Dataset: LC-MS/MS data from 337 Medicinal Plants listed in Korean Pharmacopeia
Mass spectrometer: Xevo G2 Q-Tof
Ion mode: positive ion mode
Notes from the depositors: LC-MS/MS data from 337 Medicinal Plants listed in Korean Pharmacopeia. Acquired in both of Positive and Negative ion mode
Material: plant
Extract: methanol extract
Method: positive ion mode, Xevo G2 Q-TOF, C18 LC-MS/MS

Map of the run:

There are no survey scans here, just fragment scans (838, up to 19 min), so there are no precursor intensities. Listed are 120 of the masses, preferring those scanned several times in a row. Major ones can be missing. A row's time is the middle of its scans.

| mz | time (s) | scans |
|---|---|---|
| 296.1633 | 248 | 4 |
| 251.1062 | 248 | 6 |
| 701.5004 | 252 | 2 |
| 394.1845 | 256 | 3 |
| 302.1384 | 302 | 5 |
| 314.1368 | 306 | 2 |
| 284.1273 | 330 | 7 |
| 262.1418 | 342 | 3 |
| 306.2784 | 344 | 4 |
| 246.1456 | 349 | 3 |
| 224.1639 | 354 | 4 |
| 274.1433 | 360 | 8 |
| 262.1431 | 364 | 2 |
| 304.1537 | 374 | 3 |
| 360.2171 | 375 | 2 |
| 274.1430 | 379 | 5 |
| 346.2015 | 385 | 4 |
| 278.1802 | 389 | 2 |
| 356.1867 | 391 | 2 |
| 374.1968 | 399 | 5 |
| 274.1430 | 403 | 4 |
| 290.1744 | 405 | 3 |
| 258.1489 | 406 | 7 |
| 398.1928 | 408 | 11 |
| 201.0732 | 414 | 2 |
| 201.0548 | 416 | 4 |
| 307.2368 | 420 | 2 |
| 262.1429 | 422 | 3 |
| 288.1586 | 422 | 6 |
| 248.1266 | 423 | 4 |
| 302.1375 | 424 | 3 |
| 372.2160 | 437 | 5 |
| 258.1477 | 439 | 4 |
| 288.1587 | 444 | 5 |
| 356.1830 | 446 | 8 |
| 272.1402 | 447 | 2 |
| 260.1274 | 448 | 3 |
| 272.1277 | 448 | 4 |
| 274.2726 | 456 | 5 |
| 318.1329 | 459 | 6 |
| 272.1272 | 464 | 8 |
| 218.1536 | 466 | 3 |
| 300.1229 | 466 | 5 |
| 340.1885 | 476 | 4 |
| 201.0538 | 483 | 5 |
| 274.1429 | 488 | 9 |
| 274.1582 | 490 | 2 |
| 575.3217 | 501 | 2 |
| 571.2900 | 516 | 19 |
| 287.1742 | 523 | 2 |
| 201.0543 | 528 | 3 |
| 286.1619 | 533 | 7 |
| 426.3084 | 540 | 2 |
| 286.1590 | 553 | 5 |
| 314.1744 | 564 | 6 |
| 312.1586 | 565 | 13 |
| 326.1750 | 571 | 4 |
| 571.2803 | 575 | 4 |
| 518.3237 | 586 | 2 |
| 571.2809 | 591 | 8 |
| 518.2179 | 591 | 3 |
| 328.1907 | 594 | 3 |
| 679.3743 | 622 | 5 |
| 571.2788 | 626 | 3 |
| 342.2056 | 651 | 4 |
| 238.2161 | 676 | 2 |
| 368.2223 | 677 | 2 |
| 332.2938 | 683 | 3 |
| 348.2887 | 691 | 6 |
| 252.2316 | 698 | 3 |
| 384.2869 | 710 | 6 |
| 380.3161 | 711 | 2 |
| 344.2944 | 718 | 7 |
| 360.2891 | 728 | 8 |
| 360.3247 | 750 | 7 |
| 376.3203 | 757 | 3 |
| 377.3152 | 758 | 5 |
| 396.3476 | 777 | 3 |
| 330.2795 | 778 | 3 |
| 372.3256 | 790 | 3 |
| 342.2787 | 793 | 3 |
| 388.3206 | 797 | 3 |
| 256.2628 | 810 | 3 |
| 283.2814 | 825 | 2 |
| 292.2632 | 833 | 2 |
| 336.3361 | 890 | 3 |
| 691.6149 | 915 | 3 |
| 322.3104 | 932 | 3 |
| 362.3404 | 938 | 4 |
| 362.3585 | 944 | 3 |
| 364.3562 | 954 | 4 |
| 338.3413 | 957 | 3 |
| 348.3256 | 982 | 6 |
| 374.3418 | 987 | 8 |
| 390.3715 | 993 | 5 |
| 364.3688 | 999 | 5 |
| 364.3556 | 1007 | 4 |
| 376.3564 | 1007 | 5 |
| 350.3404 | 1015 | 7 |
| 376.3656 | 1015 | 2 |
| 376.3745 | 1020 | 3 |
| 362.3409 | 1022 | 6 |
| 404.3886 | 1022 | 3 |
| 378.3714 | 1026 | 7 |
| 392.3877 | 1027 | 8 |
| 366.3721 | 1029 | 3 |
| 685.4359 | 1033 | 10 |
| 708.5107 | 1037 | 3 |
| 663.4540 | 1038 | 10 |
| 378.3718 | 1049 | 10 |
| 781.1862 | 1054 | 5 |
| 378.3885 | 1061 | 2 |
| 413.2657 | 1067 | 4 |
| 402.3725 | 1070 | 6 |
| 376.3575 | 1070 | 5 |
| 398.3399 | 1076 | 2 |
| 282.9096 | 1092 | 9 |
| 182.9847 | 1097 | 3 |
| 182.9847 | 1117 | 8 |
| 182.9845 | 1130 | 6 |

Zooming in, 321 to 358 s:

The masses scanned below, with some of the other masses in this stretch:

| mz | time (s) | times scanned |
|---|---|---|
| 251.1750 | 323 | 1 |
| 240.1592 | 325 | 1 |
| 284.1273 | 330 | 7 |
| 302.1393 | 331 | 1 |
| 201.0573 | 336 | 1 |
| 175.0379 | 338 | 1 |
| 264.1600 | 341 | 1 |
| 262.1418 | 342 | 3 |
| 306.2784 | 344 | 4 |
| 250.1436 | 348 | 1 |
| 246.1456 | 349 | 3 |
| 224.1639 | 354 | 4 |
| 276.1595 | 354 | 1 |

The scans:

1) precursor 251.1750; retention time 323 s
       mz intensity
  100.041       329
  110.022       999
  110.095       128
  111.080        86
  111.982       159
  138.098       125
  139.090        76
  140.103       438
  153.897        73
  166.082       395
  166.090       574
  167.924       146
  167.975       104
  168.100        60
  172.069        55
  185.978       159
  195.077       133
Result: Ion formula probably C14H23N2O2+. Some main peaks are unassigned, so the spectrum may be mixed.

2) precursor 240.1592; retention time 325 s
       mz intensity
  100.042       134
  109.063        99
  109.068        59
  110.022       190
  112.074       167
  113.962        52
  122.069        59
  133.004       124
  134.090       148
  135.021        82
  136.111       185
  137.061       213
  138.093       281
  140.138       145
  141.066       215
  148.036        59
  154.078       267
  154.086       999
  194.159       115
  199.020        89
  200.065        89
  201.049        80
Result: Ion C13H22NO3+, likely [M+H]+ of C13H21NO3; structure open. (p = 0.81).
Assigned peaks: 109.063: C7H9O+ | 110.022: C5H4NO2+ | 112.074: C6H10NO+ | 136.111: C9H14N+ | 154.086: C8H12NO2+ (loss of C5H10O)

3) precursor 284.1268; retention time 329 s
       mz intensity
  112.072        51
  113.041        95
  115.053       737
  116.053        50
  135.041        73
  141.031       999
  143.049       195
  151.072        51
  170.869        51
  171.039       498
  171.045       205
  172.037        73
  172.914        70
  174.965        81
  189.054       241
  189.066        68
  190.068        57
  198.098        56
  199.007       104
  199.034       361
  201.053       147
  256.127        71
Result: Composition C17H18NO3+; not identified further. Some main peaks are unassigned, so the spectrum may be mixed.

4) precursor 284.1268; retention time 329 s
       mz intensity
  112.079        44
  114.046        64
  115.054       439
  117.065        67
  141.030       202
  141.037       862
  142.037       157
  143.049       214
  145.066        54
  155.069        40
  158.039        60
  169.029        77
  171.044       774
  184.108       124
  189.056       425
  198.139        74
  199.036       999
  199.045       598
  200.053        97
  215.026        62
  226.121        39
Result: Ion C17H18NO3+, likely [M+H]+ of C17H17NO3; structure open. (p = 0.97).
Assigned peaks: 115.054: C9H7+ | 143.049: C10H7O+ | 155.069: C8H11O3+ | 171.044: C11H7O2+ | 199.036: C12H7O3+ (loss of C5H11N)

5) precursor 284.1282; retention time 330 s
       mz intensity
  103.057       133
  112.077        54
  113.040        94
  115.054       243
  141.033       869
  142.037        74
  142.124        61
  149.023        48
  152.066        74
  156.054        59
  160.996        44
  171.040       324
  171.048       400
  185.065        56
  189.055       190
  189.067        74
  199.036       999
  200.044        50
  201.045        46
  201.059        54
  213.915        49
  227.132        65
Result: Ion C17H18NO3+, likely [M+H]+ of C17H17NO3; structure open. This scan alone may not settle the call. (p = 0.91).
Assigned peaks: 115.054: C9H7+ | 149.023: C8H5O3+ | 199.036: C12H7O3+ (loss of C5H11N)

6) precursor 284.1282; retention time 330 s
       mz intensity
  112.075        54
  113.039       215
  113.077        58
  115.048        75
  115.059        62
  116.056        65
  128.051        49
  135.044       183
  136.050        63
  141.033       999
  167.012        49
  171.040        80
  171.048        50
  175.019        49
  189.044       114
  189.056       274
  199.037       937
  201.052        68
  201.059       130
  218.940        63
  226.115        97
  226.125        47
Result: Ion formula probably C17H18NO3+. (p = 0.83).
Assigned peaks: 112.075: C6H10NO+ | 135.044: C8H7O2+ | 199.037: C12H7O3+ (loss of C5H11N)

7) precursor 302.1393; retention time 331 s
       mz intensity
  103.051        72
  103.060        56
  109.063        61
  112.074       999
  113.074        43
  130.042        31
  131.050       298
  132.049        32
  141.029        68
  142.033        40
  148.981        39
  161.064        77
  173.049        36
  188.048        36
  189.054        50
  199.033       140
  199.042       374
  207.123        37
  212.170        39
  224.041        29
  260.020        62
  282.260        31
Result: [M+H]+ of C17H19NO4, probably O=C(C1OC1C=Cc1ccc2c(c1)OCO2)N1CCCCC1. (p = 0.83).
Assigned peaks: 109.063: C7H9O+ | 112.074: C6H10NO+ | 189.054: C11H9O3+
Candidates for C17H19NO4 [M+H]+, with the chance of each: 83% O=C(C1OC1C=Cc1ccc2c(c1)OCO2)N1CCCCC1 | 17% none of these

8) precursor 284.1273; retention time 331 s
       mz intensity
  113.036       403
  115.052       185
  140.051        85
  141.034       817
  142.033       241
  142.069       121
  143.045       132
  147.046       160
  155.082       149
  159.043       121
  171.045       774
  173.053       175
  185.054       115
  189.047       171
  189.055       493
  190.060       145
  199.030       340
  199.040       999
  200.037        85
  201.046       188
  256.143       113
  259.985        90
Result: Composition C17H18NO3+; not identified further.

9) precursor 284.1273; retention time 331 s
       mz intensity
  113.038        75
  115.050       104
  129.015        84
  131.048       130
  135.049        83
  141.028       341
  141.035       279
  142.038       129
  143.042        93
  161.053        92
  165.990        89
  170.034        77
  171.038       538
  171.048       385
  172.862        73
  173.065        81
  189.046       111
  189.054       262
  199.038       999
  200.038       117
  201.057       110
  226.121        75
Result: Ion C17H18NO3+, likely [M+H]+ of C17H17NO3; structure open.

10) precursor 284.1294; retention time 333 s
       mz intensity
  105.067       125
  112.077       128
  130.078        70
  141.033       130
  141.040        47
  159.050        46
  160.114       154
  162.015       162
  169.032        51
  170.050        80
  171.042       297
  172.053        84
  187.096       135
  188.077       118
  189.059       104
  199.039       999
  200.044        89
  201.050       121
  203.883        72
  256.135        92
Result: Composition C17H18NO3+; not identified further. This scan alone may not settle the call. (p = 0.97).
Assigned peaks: 171.042: C11H7O2+ | 199.039: C12H7O3+ (loss of C5H11N)

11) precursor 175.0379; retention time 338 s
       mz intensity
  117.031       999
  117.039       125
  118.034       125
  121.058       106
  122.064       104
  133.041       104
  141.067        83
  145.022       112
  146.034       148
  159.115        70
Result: Ion formula probably C10H7O3+. Some main peaks are unassigned, so the spectrum may be mixed.

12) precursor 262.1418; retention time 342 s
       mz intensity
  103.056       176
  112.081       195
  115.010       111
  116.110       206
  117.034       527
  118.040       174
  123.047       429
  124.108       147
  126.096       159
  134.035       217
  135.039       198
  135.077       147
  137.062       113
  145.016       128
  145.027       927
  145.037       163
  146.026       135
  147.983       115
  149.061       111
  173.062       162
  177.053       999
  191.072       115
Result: Ion formula probably C15H20NO3+.

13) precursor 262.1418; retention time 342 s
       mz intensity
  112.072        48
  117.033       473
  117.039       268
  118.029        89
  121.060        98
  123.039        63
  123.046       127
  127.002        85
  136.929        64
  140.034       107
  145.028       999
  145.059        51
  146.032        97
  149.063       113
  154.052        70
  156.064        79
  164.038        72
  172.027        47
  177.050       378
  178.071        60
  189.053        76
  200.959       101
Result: Ion C15H20NO3+, likely [M+H]+ of C15H19NO3; structure open. (p = 0.71).
Assigned peaks: 117.033: C8H5O+ | 118.029: C7H4NO+ | 140.034: C6H6NO3+ | 145.028: C9H5O2+ | 156.064: C7H10NO3+ | 189.053: C11H9O3+ (loss of C4H11N)
Candidates for C15H19NO3 [M+H]+, with the chance of each: 14% COc1cc(C=CC(=O)N2CCCCC2)ccc1O | 86% none of these

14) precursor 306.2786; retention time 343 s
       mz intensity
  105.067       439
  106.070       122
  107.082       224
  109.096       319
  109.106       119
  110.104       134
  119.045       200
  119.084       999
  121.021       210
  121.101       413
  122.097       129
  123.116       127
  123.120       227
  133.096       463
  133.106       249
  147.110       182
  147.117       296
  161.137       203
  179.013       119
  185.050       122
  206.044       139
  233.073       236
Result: Composition C20H36NO+; not identified further. Some main peaks are unassigned, so the spectrum may be mixed.

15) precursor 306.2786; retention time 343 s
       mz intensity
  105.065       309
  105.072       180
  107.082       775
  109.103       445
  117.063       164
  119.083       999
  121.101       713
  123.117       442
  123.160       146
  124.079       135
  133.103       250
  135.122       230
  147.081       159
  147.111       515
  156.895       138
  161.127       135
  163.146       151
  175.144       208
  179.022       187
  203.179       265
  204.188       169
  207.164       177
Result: Composition C20H36NO+; not identified further. Some main peaks are unassigned, so the spectrum may be mixed.

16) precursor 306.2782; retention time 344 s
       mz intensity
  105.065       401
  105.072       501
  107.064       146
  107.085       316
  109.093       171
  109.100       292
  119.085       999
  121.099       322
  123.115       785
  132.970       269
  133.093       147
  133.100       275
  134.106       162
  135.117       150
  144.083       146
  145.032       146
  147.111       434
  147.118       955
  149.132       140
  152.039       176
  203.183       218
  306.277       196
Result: Composition C20H36NO+; not identified further.

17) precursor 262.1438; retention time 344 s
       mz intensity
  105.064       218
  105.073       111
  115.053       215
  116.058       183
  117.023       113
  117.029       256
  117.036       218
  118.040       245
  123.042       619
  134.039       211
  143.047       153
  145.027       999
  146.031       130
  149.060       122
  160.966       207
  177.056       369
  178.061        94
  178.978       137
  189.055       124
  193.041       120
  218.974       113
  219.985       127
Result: Ion formula probably C15H20NO3+.

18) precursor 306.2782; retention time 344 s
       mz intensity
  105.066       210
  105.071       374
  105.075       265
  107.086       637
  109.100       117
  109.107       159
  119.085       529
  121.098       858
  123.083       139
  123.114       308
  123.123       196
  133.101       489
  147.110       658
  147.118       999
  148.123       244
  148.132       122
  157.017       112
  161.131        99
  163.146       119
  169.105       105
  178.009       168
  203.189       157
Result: Composition C20H36NO+; not identified further.

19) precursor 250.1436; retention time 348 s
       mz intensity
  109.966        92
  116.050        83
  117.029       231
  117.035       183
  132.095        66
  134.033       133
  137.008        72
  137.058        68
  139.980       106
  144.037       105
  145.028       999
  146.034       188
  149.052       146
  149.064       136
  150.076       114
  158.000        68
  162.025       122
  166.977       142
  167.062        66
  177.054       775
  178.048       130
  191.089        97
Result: Ion formula probably C14H20NO3+. Some main peaks are unassigned, so the spectrum may be mixed.

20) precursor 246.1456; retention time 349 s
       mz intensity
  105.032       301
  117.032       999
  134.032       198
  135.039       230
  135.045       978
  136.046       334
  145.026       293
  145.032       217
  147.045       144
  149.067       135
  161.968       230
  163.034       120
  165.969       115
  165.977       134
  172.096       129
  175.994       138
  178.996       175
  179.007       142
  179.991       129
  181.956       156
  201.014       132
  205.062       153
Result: Ion formula probably C13H21NNaO2+. This ion alone may not settle the call. Some main peaks are unassigned, so the spectrum may be mixed.

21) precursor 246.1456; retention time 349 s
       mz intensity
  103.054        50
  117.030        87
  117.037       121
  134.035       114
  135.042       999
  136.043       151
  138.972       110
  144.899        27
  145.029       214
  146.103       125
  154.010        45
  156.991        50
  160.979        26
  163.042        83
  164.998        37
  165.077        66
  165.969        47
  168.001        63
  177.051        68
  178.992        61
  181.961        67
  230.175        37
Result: Ion formula probably C13H21NNaO2+. This ion alone may not settle the call. (p = 0.78).
Assigned peaks: 103.054: C8H7+ | 117.030: C6H6NaO+ | 135.042: C6H8NaO2+

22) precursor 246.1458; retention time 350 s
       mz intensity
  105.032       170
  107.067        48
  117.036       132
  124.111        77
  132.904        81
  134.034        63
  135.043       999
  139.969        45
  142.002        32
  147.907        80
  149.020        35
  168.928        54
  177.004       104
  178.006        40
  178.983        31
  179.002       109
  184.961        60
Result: Ion formula probably C13H21NNaO2+. This ion alone may not settle the call. (p = 0.79).
Assigned peaks: 105.032: C7H5O+ | 124.111: C8H14N+ | 135.043: C8H7O2+

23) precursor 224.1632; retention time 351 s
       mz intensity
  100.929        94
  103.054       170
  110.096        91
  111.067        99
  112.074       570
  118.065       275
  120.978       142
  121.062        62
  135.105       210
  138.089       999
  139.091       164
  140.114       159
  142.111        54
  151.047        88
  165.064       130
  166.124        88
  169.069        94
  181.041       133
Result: Ion formula probably C13H22NO2+. Some main peaks are unassigned, so the spectrum may be mixed.

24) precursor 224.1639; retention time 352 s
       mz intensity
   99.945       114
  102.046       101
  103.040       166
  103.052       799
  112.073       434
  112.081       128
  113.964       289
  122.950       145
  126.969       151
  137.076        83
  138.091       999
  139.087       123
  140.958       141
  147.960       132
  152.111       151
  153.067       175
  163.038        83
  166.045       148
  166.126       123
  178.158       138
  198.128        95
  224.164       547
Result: Ion formula probably C13H22NO2+. Some main peaks are unassigned, so the spectrum may be mixed.

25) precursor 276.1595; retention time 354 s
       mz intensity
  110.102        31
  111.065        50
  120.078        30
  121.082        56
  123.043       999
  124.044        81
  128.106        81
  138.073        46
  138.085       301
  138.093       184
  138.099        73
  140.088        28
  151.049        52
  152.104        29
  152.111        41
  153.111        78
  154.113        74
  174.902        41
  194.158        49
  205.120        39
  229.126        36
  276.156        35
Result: Ion formula probably C16H22NO3+. (p = 0.84).
Assigned peaks: 123.043: C7H7O2+ | 128.106: C7H14NO+ | 276.156: C16H22NO3+ (precursor)

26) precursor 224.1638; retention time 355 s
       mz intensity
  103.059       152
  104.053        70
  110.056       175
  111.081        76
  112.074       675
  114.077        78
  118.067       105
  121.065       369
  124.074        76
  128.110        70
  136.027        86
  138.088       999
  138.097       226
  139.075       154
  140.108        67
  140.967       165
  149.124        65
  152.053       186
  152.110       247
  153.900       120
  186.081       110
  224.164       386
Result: Ion C13H22NO2+, likely [M+H]+ of C13H21NO2; structure open. Some main peaks are unassigned, so the spectrum may be mixed.

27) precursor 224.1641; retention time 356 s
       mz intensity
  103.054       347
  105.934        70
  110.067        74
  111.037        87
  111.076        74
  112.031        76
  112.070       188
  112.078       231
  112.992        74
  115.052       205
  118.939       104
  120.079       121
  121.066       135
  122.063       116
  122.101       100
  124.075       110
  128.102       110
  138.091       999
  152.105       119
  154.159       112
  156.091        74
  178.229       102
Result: Small ions: 154.159 C10H20N+. Tentative formulas, best first: C13H22NO2+ 0.47. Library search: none.

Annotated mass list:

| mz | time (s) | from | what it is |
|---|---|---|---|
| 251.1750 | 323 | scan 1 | tentatively C14H23N2O2+ (the spectrum may be mixed) |
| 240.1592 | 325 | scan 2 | probably C13H21NO3 [M+H]+ |
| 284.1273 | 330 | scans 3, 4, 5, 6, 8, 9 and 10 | probably C17H17NO3 [M+H]+ |
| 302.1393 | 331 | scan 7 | likely O=C(C1OC1C=Cc1ccc2c(c1)OCO2)N1CCCCC1, C17H19NO4 [M+H]+ |
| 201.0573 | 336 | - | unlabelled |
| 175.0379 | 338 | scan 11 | tentatively C10H7O3+ (the spectrum may be mixed) |
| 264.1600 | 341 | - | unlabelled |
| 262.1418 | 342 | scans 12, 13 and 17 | probably C15H19NO3 [M+H]+ |
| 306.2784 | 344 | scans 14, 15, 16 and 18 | probably C20H36NO+ (the spectrum may be mixed) |
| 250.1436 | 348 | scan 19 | tentatively C14H20NO3+ (the spectrum may be mixed) |
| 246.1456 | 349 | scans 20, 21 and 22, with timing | probably [M+Na]+ of the molecule that gives 224.1639 (C13H21NO2) |
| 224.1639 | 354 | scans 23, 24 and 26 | probably C13H21NO2 [M+H]+ (the spectrum may be mixed) |
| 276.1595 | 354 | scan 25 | tentatively C16H22NO3+ |

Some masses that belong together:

- At 354 s, 2 masses probably come from one molecule, C13H21NO2: 224.1639 [M+H]+ and 246.1456 [M+Na]+.